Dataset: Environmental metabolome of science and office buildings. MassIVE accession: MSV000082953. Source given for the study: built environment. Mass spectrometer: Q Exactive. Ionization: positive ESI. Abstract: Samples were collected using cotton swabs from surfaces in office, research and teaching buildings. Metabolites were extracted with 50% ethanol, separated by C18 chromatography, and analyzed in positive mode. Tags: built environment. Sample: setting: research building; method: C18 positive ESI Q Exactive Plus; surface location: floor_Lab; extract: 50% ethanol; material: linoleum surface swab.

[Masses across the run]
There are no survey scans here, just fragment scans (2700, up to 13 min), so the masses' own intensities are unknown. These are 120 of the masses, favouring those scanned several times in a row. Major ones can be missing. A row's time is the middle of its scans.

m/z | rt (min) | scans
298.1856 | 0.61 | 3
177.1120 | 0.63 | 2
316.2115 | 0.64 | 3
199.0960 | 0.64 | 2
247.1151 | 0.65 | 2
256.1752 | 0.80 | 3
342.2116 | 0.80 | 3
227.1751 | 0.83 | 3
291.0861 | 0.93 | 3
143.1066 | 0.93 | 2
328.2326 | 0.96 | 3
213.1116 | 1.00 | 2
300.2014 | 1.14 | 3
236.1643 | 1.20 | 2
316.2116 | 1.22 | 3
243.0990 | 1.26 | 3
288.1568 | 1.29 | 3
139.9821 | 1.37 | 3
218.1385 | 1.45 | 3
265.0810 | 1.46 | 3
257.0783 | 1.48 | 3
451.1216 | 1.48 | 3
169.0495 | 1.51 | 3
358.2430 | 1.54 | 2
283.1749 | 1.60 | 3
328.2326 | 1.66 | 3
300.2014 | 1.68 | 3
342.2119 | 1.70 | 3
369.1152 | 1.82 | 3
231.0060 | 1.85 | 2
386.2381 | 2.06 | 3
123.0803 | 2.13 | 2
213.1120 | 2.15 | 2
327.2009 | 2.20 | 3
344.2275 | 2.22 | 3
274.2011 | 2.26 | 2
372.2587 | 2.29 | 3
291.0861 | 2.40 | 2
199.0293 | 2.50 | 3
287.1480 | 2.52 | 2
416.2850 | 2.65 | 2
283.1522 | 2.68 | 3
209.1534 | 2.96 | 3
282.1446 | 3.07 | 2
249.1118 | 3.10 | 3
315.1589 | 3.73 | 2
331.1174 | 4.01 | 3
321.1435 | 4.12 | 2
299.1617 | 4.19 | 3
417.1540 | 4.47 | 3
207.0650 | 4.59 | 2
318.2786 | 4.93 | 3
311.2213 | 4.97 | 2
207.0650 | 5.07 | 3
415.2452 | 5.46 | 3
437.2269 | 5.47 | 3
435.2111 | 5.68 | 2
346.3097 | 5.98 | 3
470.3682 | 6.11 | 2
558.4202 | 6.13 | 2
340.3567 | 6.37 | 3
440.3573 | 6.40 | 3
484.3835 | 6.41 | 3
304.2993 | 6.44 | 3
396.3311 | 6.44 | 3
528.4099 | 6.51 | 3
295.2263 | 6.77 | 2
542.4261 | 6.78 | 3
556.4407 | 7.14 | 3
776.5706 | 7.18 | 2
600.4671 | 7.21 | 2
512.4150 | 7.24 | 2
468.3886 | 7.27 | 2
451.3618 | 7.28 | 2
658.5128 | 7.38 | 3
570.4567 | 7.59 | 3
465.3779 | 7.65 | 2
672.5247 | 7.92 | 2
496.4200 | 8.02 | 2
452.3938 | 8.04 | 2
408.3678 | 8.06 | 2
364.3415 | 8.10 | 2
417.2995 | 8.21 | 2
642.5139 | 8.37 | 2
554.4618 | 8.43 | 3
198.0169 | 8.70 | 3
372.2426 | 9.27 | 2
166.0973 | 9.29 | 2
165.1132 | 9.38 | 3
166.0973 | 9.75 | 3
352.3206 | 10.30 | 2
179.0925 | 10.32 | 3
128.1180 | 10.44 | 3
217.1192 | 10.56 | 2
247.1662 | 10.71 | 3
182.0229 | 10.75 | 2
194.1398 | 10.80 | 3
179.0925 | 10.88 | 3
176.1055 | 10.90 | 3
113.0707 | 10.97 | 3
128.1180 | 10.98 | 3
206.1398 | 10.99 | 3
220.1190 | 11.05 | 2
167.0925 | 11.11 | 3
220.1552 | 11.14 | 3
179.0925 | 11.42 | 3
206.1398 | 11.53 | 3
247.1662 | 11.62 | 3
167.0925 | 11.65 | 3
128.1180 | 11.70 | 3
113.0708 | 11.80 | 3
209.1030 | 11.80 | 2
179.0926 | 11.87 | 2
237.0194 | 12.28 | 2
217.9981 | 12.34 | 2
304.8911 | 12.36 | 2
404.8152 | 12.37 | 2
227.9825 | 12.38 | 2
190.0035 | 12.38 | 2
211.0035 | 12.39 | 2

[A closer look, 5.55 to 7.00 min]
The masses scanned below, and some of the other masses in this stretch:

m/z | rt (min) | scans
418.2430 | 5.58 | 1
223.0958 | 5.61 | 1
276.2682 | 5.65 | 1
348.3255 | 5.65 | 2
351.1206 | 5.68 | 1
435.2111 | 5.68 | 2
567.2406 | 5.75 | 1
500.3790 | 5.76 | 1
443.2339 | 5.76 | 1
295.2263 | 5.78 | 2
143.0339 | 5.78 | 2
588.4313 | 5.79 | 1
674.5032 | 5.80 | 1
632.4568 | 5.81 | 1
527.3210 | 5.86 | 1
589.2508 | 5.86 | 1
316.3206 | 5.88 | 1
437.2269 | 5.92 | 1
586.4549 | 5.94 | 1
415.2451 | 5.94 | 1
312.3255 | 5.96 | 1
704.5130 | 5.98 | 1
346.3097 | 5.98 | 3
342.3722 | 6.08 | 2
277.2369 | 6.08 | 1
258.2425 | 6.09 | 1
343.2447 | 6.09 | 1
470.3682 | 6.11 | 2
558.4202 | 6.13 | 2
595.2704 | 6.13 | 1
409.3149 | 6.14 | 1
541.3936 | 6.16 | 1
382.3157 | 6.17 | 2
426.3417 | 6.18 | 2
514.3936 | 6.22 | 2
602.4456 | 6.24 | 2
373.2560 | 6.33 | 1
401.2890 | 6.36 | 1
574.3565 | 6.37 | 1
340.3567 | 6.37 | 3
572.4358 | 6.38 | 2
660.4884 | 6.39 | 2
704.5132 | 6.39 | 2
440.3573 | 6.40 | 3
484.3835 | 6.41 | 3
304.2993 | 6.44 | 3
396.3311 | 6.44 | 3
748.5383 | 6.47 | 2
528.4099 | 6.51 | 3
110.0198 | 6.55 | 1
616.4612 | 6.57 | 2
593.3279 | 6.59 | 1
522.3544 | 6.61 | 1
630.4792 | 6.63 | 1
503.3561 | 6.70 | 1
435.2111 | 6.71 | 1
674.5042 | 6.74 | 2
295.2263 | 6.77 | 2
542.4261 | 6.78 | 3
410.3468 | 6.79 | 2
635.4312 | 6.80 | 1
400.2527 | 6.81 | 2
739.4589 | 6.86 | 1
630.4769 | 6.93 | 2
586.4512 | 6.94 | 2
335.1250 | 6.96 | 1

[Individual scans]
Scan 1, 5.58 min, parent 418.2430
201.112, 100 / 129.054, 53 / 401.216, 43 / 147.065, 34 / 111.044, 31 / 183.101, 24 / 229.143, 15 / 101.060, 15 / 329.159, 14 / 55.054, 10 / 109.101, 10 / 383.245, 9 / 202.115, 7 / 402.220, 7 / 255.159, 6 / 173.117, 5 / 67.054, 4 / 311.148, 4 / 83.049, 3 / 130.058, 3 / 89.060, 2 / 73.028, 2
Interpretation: [M+NH4]+ of C20H32O8. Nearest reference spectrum (AA-BD)2 cylic, O=C1CCCCC(=O)OCCCCOC(=O)CCCCC(=O)OCCCCO1; the fit is partial, so an isomer is as likely.
Peak formulas, by exact mass:
401.216: C20H33O8+ (loss of NH3)
255.159: C14H23O4+
201.112: C10H17O4+
183.101: C10H15O3+
147.065: C6H11O4+
129.054: C6H9O3+
111.044: C6H7O2+
101.060: C5H9O2+
83.049: C5H7O+
55.054: C4H7+

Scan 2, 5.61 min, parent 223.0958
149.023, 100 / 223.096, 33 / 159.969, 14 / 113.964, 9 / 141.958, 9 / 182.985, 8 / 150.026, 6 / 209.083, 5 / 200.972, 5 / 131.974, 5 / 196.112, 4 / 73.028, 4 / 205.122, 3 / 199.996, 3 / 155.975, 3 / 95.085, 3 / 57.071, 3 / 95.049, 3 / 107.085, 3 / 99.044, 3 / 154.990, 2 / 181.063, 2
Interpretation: [M+H]+ of C12H14O4; best candidate, uncertain: Diethyl phthalate, CCOC(=O)c1ccccc1C(=O)OCC. Confidence 0.52.
Peak formulas, by exact mass:
223.096: C12H15O4+ (precursor)
149.023: C8H5O3+ (loss of C4H10O)
Structure candidates for C12H14O4 [M+H]+, most likely first:
Diethyl phthalate, CCOC(=O)c1ccccc1C(=O)OCC 0.52
3,3-diethoxy-2-benzofuran-1-one, CCOC1(OCC)OC(=O)c2ccccc21 0.04
2,2-diethoxy-1-benzofuran-3-one, CCOC1(OCC)Oc2ccccc2C1=O 0.03
other 0.41

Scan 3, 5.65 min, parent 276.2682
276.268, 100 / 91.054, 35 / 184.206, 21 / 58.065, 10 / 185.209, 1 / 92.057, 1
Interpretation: Composition C19H34N+; not identified further. Confidence 1.00. Likely class: Benzene and substituted derivatives.
Peak formulas, by exact mass:
276.268: C19H34N+ (precursor)
184.206: C12H26N+ (loss of C7H8)
91.054: C7H7+
58.065: C3H8N+

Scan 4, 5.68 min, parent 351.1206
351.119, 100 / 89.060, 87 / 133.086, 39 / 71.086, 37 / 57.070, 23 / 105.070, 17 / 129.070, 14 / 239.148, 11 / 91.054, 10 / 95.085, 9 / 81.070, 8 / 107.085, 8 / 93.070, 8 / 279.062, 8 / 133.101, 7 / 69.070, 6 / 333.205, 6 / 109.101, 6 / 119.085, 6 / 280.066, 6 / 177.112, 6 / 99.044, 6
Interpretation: Best ion formula, uncertain: C16H24KO6+. Confidence 0.59.
Peak formulas, by exact mass:
351.119: C16H24KO6+ (precursor)
279.062: C12H16KO5+ (loss of C4H8O)
177.112: C8H17O4+
133.101: C10H13+
133.086: C6H13O3+
129.070: C10H9+
119.085: C9H11+
109.101: C8H13+
107.085: C8H11+
105.070: C8H9+
99.044: C5H7O2+
95.085: C7H11+
93.070: C7H9+
91.054: C7H7+
89.060: C4H9O2+
81.070: C6H9+
71.086: C5H11+
69.070: C5H9+
57.070: C4H9+

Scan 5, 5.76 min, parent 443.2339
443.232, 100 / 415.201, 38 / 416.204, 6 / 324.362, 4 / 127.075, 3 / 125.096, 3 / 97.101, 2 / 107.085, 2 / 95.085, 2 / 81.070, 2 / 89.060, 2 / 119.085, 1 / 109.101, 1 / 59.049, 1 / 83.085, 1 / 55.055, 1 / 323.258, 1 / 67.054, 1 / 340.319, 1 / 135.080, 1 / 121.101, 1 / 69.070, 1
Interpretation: By mass alone: 127.075 C7H11O2+, 125.096 C8H13O+, 97.101 C7H13+. Formula: undetermined. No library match.

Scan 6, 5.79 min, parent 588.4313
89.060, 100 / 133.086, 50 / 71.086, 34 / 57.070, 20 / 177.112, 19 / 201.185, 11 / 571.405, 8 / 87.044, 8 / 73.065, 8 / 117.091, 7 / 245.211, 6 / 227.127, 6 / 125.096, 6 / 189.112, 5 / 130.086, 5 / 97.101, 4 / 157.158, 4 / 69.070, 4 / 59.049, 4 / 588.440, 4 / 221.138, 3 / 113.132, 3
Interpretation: Ion C28H62NO11+, likely [M+NH4]+ of C28H58O11; structure open. Confidence 0.98. Likely class: Organooxygen compounds.
Peak formulas, by exact mass:
571.405: C28H59O11+ (loss of NH3)
245.211: C14H29O3+
227.127: C12H19O4+
201.185: C12H25O2+
189.112: C9H17O4+
177.112: C8H17O4+
157.158: C10H21O+
133.086: C6H13O3+
125.096: C8H13O+
117.091: C6H13O2+
97.101: C7H13+
89.060: C4H9O2+
87.044: C4H7O2+
73.065: C4H9O+
71.086: C5H11+
69.070: C5H9+
57.070: C4H9+
Structure candidates for C28H58O11 [M+NH4]+, most likely first:
CCCCCCCCOCCOCCOCCOCCOCCOCCOCCOCCOCCOCCO 0.43
other 0.57

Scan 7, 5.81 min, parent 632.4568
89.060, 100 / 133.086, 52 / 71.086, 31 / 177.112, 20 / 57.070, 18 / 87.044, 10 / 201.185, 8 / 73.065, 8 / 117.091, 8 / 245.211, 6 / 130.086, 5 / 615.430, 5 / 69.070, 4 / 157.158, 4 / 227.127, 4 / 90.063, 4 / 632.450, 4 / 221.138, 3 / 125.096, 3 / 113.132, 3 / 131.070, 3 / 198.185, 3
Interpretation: Composition C30H66NO12+; not identified further. Confidence 0.99. Likely class: Organooxygen compounds.
Peak formulas, by exact mass:
632.450: C30H66NO12+ (precursor)
615.430: C30H63O12+ (loss of NH3)
245.211: C14H29O3+
227.127: C12H19O4+
201.185: C12H25O2+
177.112: C8H17O4+
157.158: C10H21O+
133.086: C6H13O3+
117.091: C6H13O2+
89.060: C4H9O2+
87.044: C4H7O2+
73.065: C4H9O+
71.086: C5H11+
69.070: C5H9+
57.070: C4H9+

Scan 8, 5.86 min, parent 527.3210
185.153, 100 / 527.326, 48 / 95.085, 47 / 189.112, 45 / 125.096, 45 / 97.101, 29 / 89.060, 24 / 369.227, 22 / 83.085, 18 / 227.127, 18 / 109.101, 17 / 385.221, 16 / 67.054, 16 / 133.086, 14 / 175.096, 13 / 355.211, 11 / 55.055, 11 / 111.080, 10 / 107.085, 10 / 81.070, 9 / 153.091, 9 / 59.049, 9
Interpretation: Formula only (level 4): ion C28H47O9+; adduct uncertain.
Peak formulas, by exact mass:
527.326: C28H47O9+ (precursor)
385.221: C20H33O7+
369.227: C20H33O6+
355.211: C19H31O6+
227.127: C12H19O4+
189.112: C9H17O4+
185.153: C11H21O2+
175.096: C8H15O4+
153.091: C9H13O2+
133.086: C6H13O3+
125.096: C8H13O+
111.080: C7H11O+
109.101: C8H13+
107.085: C8H11+
97.101: C7H13+
95.085: C7H11+
89.060: C4H9O2+
83.085: C6H11+
81.070: C6H9+
67.054: C5H7+
59.049: C3H7O+
55.055: C4H7+

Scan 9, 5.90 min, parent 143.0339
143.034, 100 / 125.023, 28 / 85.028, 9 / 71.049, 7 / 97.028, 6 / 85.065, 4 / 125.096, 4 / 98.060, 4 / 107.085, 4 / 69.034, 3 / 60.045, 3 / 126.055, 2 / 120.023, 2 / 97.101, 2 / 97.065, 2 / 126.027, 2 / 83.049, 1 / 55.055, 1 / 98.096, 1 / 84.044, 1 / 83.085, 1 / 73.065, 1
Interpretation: Ion C6H7O4+, likely [M+H]+ of C6H6O4; structure open. Confidence 0.98.
Peak formulas, by exact mass:
143.034: C6H7O4+ (precursor)
125.023: C6H5O3+ (loss of H2O)
97.028: C5H5O2+ (loss of CH2O2)
85.028: C4H5O2+ (loss of C2H2O2)
71.049: C4H7O+ (loss of C2O3)
69.034: C4H5O+ (loss of C2H2O3)
55.055: C4H7+ (loss of C2O4)

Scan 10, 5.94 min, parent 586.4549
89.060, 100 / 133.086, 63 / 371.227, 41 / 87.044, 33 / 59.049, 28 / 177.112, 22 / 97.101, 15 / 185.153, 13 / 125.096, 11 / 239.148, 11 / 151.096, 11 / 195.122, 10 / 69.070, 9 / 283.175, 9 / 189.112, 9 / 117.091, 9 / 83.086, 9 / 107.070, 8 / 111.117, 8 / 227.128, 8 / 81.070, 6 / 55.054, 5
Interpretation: Ion C29H64NO10+, likely [M+NH4]+ of C29H60O10; structure open. Confidence 0.93.
Peak formulas, by exact mass:
371.227: C16H35O9+
283.175: C12H27O7+
239.148: C10H23O6+
227.128: C12H19O4+
195.122: C8H19O5+
189.112: C9H17O4+
185.153: C11H21O2+
177.112: C8H17O4+
151.096: C6H15O4+
133.086: C6H13O3+
125.096: C8H13O+
117.091: C6H13O2+
111.117: C8H15+
107.070: C4H11O3+
97.101: C7H13+
89.060: C4H9O2+
87.044: C4H7O2+
83.086: C6H11+
81.070: C6H9+
69.070: C5H9+
59.049: C3H7O+
55.054: C4H7+
Structure candidates for C29H60O10 [M+NH4]+, most likely first:
CCCCCCCCCCCC(O)COCCOCCOCCOCCOCCOCCOCCOCCO (in silico) 0.11
CCCCCCCCCCCOCCOCCOCCOCCOCCOCCOCCOCCOCCO 0.05
other 0.84

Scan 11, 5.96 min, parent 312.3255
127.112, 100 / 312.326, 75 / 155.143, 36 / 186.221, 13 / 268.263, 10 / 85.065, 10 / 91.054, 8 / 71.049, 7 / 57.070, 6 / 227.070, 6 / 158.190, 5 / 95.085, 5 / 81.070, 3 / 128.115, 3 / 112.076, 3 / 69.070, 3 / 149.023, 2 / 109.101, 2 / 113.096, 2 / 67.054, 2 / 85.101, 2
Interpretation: Composition C20H42NO+; not identified further. Confidence 0.99.
Peak formulas, by exact mass:
312.326: C20H42NO+ (precursor)
268.263: C17H34NO+ (loss of C3H8)
186.221: C12H28N+
158.190: C10H24N+
155.143: C10H19O+
127.112: C8H15O+
95.085: C7H11+
85.065: C5H9O+
71.049: C4H7O+
57.070: C4H9+

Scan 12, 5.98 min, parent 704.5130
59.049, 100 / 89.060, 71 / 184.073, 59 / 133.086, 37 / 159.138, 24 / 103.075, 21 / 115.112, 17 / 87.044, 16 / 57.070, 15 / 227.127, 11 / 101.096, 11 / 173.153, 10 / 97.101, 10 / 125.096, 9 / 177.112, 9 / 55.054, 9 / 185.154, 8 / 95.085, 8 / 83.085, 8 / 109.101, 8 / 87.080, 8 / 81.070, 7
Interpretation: By mass alone: 173.153 C10H21O2+, 159.138 C9H19O2+, 133.086 C6H13O3+, 125.096 C8H13O+, 115.112 C7H15O+, 109.101 C8H13+, 103.075 C5H11O2+, 101.096 C6H13O+, 97.101 C7H13+, 95.085 C7H11+, 89.060 C4H9O2+, 87.080 C5H11O+, 87.044 C4H7O2+, 83.085 C6H11+, 81.070 C6H9+, 59.049 C3H7O+, 57.070 C4H9+, 55.054 C4H7+. Often a marker: 133.086 (polyethylene glycol unit), 89.060 (polyethylene glycol unit); isomers are possible. Formula: undetermined. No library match.

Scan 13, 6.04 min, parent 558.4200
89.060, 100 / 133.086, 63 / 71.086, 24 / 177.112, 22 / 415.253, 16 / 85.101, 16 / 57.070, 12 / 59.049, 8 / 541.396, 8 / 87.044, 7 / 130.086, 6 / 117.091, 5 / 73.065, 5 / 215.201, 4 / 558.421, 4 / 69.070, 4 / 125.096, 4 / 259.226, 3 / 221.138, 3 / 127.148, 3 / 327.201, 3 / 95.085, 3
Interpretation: Composition C27H60NO10+; not identified further. Confidence 1.00. Likely class: Organooxygen compounds.
Peak formulas, by exact mass:
558.421: C27H60NO10+ (precursor)
541.396: C27H57O10+ (loss of NH3)
415.253: C18H39O10+
215.201: C13H27O2+
177.112: C8H17O4+
133.086: C6H13O3+
117.091: C6H13O2+
89.060: C4H9O2+
87.044: C4H7O2+
85.101: C6H13+
73.065: C4H9O+
71.086: C5H11+
59.049: C3H7O+
57.070: C4H9+

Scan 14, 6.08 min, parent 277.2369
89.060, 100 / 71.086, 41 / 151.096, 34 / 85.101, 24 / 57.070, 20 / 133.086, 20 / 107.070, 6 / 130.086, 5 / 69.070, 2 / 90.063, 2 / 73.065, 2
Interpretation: Composition C15H33O4+; not identified further. Confidence 1.00. Likely class: Organooxygen compounds.
Peak formulas, by exact mass:
151.096: C6H15O4+
107.070: C4H11O3+
85.101: C6H13+
71.086: C5H11+
57.070: C4H9+

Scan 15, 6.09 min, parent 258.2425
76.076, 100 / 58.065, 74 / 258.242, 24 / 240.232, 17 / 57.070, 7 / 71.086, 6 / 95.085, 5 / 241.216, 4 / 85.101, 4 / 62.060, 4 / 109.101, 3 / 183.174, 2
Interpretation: Level 2: Lauric isopropanolamide | C15H31NO2 | [M+H]+ | CCCCCCCCCCCC(=O)NCC(C)O The spectrum does not place double bonds or branches. Compound class: Lipids and lipid-like molecules > Fatty Acyls.
Peak formulas, by exact mass:
258.242: C15H32NO2+ (precursor)
241.216: C15H29O2+ (loss of NH3)
240.232: C15H30NO+ (loss of H2O)
183.174: C12H23O+ (loss of C3H9NO)
109.101: C8H13+
95.085: C7H11+
85.101: C6H13+
76.076: C3H10NO+
71.086: C5H11+
58.065: C3H8N+
57.070: C4H9+

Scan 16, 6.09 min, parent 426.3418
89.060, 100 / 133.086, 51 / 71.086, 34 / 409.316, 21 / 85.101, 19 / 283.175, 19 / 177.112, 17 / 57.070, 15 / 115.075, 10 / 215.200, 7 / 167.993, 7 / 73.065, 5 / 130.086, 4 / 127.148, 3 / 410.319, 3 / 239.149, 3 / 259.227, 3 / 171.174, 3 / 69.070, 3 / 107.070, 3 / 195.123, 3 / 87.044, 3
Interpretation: [M+NH4]+ of C21H44O7; a weak lead is CCCCCCCCCOCCOCCOCCOCCOCCOCCO or something close to it. Confidence 0.51. Likely class: Organooxygen compounds.
Peak formulas, by exact mass:
409.316: C21H45O7+ (loss of NH3)
283.175: C12H27O7+
215.200: C13H27O2+
177.112: C8H17O4+
133.086: C6H13O3+
115.075: C6H11O2+
89.060: C4H9O2+
85.101: C6H13+
73.065: C4H9O+
71.086: C5H11+
57.070: C4H9+
Structure candidates for C21H44O7 [M+NH4]+, most likely first:
CCCCCCCCCOCCOCCOCCOCCOCCOCCO 0.37
CC(C)CCCCCCOCCOCCOCCOCCOCCOCCO (in silico) 0.04
other 0.59

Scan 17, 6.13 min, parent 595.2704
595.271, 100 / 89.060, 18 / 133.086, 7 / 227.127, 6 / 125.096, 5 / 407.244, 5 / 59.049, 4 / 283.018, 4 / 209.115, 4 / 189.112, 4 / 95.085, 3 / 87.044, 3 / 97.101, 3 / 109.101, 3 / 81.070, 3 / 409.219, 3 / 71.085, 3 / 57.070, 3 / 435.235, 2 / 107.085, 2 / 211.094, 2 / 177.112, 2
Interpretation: Best ion formula, uncertain: C28H44NaO12+. Another ion of the same compound would help confirm this. Confidence 0.52.
Peak formulas, by exact mass:
595.271: C28H44NaO12+ (precursor)
435.235: C22H36NaO7+
409.219: C20H34NaO7+
407.244: C23H35O6+
227.127: C12H19O4+
211.094: C9H16NaO4+
209.115: C10H18NaO3+
189.112: C9H17O4+
177.112: C8H17O4+
133.086: C6H13O3+
125.096: C8H13O+
109.101: C8H13+
107.085: C8H11+
97.101: C7H13+
95.085: C7H11+
89.060: C4H9O2+
87.044: C4H7O2+
81.070: C6H9+
71.085: C5H11+
59.049: C3H7O+
57.070: C4H9+

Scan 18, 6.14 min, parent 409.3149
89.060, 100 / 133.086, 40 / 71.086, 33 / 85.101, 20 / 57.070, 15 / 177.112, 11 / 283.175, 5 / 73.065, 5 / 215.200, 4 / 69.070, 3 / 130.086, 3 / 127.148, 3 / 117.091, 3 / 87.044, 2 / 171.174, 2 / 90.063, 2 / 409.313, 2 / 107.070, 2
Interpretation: Appears at about the same time as scan 16, and the two masses fit one molecule, C21H44O7, as [M+NH4]+ there and [M+H]+ here. So this ion is probably C21H45O7+.
Peak formulas, by exact mass:
409.313: C21H45O7+ (precursor)
283.175: C12H27O7+
177.112: C8H17O4+
133.086: C6H13O3+
89.060: C4H9O2+
85.101: C6H13+
73.065: C4H9O+
71.086: C5H11+
57.070: C4H9+
Structure candidates for C21H44O7 [M+H]+, most likely first:
CCCCCCCCCOCCOCCOCCOCCOCCOCCO 0.49
other 0.51

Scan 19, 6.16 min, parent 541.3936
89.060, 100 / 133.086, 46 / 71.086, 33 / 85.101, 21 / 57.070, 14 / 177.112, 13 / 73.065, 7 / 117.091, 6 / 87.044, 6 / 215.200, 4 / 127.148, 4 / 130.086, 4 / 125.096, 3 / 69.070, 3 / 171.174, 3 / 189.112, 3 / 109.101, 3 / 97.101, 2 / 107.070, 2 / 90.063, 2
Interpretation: [M+H]+ of C27H56O10; a weak lead is CCCCCCCCCOCCOCCOCCOCCOCCOCCOCCOCCOCCO or something close to it. Confidence 0.52. Likely class: Organooxygen compounds.
Peak formulas, by exact mass:
215.200: C13H27O2+
177.112: C8H17O4+
133.086: C6H13O3+
117.091: C6H13O2+
89.060: C4H9O2+
87.044: C4H7O2+
85.101: C6H13+
73.065: C4H9O+
71.086: C5H11+
57.070: C4H9+
Structure candidates for C27H56O10 [M+H]+, most likely first:
CCCCCCCCCOCCOCCOCCOCCOCCOCCOCCOCCOCCO 0.41
other 0.59

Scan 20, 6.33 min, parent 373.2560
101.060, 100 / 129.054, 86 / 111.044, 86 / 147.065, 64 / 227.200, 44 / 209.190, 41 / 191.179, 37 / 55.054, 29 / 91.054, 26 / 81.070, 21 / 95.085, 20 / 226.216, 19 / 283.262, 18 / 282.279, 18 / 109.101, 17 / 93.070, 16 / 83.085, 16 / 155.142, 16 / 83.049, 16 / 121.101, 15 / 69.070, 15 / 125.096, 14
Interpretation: By mass alone: 155.142 C10H19O+, 147.065 C6H11O4+, 129.054 C6H9O3+, 125.096 C8H13O+, 121.101 C9H13+, 111.044 C6H7O2+, 109.101 C8H13+, 101.060 C5H9O2+, 95.085 C7H11+, 93.070 C7H9+, 91.054 C7H7+, 83.085 C6H11+, 83.049 C5H7O+, 81.070 C6H9+, 69.070 C5H9+, 55.054 C4H7+. Often a marker: 91.054 (benzyl or tropylium); isomers are possible. Formula candidates: C18H38NaO6+, score 0.13. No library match.

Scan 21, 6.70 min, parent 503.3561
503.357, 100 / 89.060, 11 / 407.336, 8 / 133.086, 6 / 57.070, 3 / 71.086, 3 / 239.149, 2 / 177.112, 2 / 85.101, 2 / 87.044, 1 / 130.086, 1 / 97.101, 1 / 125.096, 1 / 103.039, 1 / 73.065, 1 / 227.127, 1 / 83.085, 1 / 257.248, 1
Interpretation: Best ion formula, uncertain: C25H52NaO8+. Another ion of the same compound would help confirm this. Confidence 0.62.
Peak formulas, by exact mass:
503.357: C25H52NaO8+ (precursor)
407.336: C22H47O6+ (loss of C3H5NaO2)
257.248: C16H33O2+
239.149: C10H23O6+
227.127: C12H19O4+
177.112: C8H17O4+
133.086: C6H13O3+
125.096: C8H13O+
103.039: C4H7O3+
97.101: C7H13+
89.060: C4H9O2+
87.044: C4H7O2+
85.101: C6H13+
83.085: C6H11+
73.065: C4H9O+
71.086: C5H11+
57.070: C4H9+

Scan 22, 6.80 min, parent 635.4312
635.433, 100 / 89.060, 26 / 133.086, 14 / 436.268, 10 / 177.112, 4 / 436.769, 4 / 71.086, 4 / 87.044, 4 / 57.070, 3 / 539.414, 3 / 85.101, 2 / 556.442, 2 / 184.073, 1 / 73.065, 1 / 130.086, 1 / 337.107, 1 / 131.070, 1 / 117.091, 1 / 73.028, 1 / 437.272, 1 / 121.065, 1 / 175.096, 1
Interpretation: Best ion formula, uncertain: C31H64NaO11+. Another ion of the same compound would help confirm this. Confidence 0.55.
Peak formulas, by exact mass:
635.433: C31H64NaO11+ (precursor)
539.414: C28H59O9+ (loss of C3H5NaO2)
177.112: C8H17O4+
133.086: C6H13O3+
89.060: C4H9O2+
87.044: C4H7O2+
85.101: C6H13+
73.065: C4H9O+
71.086: C5H11+
57.070: C4H9+

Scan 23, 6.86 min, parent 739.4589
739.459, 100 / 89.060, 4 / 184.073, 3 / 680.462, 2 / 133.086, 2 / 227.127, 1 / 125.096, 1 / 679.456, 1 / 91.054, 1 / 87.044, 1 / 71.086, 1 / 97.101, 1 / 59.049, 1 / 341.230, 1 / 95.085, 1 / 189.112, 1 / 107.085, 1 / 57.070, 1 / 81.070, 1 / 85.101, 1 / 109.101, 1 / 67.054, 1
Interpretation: By mass alone: 133.086 C6H13O3+, 125.096 C8H13O+, 109.101 C8H13+, 107.085 C8H11+, 97.101 C7H13+, 95.085 C7H11+, 91.054 C7H7+, 89.060 C4H9O2+, 87.044 C4H7O2+, 85.101 C6H13+, 81.070 C6H9+, 71.086 C5H11+, 67.054 C5H7+, 59.049 C3H7O+, 57.070 C4H9+. Often a marker: 133.086 (polyethylene glycol unit), 91.054 (benzyl or tropylium), 89.060 (polyethylene glycol unit); isomers are possible. Formula: undetermined. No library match.

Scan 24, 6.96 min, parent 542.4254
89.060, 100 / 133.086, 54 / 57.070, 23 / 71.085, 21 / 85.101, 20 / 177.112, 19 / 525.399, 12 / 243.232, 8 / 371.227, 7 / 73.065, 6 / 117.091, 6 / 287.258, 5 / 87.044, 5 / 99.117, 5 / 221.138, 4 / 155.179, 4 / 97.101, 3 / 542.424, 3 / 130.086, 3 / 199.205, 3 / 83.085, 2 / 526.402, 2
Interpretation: [M+NH4]+ of C27H56O9; a weak lead is CCCCCCCCCCCOCCOCCOCCOCCOCCOCCOCCOCCO or something close to it. Confidence 0.60. Likely class: Organooxygen compounds.
Peak formulas, by exact mass:
542.424: C27H60NO9+ (precursor)
525.399: C27H57O9+ (loss of NH3)
371.227: C16H35O9+
287.258: C17H35O3+
243.232: C15H31O2+
177.112: C8H17O4+
133.086: C6H13O3+
117.091: C6H13O2+
99.117: C7H15+
89.060: C4H9O2+
87.044: C4H7O2+
85.101: C6H13+
73.065: C4H9O+
71.085: C5H11+
57.070: C4H9+

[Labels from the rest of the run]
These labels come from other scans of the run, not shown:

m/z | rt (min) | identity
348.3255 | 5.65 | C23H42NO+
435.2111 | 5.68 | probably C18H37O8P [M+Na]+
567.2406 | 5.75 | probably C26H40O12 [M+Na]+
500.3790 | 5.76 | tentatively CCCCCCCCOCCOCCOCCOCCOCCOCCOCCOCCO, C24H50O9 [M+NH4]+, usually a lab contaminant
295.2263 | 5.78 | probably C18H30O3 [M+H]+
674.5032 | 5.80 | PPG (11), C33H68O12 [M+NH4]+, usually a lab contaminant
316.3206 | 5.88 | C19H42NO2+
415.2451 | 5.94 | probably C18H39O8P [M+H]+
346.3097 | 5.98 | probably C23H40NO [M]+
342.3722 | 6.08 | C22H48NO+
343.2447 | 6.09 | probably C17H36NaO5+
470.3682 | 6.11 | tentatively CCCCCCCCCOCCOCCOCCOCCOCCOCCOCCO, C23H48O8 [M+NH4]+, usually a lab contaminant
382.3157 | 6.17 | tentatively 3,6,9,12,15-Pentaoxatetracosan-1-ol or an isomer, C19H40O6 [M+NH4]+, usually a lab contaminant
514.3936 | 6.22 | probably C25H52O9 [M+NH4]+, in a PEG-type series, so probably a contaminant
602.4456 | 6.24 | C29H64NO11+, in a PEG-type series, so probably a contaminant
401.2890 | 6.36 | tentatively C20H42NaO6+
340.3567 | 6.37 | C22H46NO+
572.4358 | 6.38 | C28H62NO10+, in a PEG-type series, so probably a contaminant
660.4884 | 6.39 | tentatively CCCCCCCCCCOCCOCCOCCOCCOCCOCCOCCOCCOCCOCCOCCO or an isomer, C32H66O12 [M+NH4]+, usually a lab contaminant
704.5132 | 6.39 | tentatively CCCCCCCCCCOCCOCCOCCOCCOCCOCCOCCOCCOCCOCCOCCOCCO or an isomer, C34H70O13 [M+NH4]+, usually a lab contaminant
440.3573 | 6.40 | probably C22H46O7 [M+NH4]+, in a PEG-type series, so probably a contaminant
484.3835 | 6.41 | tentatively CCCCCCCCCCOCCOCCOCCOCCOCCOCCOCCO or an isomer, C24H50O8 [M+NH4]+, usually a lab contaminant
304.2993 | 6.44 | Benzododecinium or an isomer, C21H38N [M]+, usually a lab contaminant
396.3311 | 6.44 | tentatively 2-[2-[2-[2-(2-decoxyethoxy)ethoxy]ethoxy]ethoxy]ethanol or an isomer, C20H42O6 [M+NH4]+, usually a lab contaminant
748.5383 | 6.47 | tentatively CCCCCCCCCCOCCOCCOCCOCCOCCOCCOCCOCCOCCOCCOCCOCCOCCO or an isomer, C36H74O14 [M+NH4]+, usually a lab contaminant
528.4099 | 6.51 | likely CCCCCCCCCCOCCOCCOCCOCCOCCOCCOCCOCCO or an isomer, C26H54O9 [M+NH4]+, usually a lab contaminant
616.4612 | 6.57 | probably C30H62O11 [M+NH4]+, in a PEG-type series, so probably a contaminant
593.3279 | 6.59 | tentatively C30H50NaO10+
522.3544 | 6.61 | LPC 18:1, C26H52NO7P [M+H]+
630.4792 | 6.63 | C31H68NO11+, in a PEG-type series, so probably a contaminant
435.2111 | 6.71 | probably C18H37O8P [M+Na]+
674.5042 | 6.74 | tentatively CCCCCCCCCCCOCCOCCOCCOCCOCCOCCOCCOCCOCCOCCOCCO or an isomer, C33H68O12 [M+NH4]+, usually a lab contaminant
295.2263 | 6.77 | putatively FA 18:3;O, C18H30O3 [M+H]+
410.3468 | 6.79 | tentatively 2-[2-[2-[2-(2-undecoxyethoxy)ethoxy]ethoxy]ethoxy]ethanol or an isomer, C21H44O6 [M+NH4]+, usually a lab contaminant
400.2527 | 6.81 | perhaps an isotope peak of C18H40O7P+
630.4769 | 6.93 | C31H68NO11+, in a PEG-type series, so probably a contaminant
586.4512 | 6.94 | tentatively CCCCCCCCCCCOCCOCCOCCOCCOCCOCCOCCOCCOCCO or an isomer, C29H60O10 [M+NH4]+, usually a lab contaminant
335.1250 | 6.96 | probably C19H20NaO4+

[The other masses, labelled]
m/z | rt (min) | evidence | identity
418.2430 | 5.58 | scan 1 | tentatively (AA-BD)2 cylic or an isomer, C20H32O8 [M+NH4]+, usually a lab contaminant
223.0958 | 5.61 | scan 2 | tentatively Diethyl phthalate, C12H14O4 [M+H]+, usually a lab contaminant
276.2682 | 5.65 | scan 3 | C19H34N+
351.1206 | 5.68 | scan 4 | tentatively C16H24KO6+
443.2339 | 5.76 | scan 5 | unassigned
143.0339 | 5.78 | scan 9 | probably C6H6O4 [M+H]+
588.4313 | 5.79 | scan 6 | probably C28H58O11 [M+NH4]+, in a PEG-type series, so probably a contaminant
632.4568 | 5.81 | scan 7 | C30H66NO12+, in a PEG-type series, so probably a contaminant
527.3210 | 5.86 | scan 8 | C28H47O9+
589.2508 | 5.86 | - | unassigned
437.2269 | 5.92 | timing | probably [M+Na]+ of the molecule that gives 415.2451 (C18H39O8P)
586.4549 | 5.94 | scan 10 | probably C29H60O10 [M+NH4]+
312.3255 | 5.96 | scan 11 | C20H42NO+
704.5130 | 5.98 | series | likely a PEG-type polymer or detergent, in a series with steps of C2H4O
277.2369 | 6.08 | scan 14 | C15H33O4+, in a PEG-type series, so probably a contaminant
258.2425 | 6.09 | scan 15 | putatively Lauric isopropanolamide or an isomer, C15H31NO2 [M+H]+
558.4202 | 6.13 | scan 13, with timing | probably [M+NH4]+ of the molecule that gives 541.3936 (tentatively CCCCCCCCCOCCOCCOCCOCCOCCOCCOCCOCCOCCO or an isomer), usually a lab contaminant
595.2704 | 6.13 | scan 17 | tentatively C28H44NaO12+
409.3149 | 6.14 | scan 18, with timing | probably [M+H]+ of the molecule that gives 426.3417 (tentatively CCCCCCCCCOCCOCCOCCOCCOCCOCCO or an isomer), usually a lab contaminant
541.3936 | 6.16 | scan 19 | tentatively CCCCCCCCCOCCOCCOCCOCCOCCOCCOCCOCCOCCO or an isomer, C27H56O10 [M+H]+, usually a lab contaminant
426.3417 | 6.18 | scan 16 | tentatively CCCCCCCCCOCCOCCOCCOCCOCCOCCO or an isomer, C21H44O7 [M+NH4]+, usually a lab contaminant
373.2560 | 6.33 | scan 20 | unassigned
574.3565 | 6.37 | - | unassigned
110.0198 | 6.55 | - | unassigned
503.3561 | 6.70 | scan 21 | tentatively C25H52NaO8+
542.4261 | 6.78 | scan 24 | tentatively CCCCCCCCCCCOCCOCCOCCOCCOCCOCCOCCOCCO or an isomer, C27H56O9 [M+NH4]+, usually a lab contaminant
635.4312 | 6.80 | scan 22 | tentatively C31H64NaO11+
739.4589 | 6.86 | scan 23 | unassigned

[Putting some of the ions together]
- At 5.94 min, 2 masses probably come from one molecule, C18H39O8P: 415.2451 [M+H]+ and 437.2269 [M+Na]+.
- At 6.16 min, 2 masses probably come from one molecule, tentatively CCCCCCCCCOCCOCCOCCOCCOCCOCCOCCOCCOCCO or an isomer (C27H56O10), usually a lab contaminant: 541.3936 [M+H]+ and 558.4202 [M+NH4]+.
- At 6.18 min, 2 masses probably come from one molecule, tentatively CCCCCCCCCOCCOCCOCCOCCOCCOCCO or an isomer (C21H44O7), usually a lab contaminant: 426.3417 [M+NH4]+ and 409.3149 [M+H]+.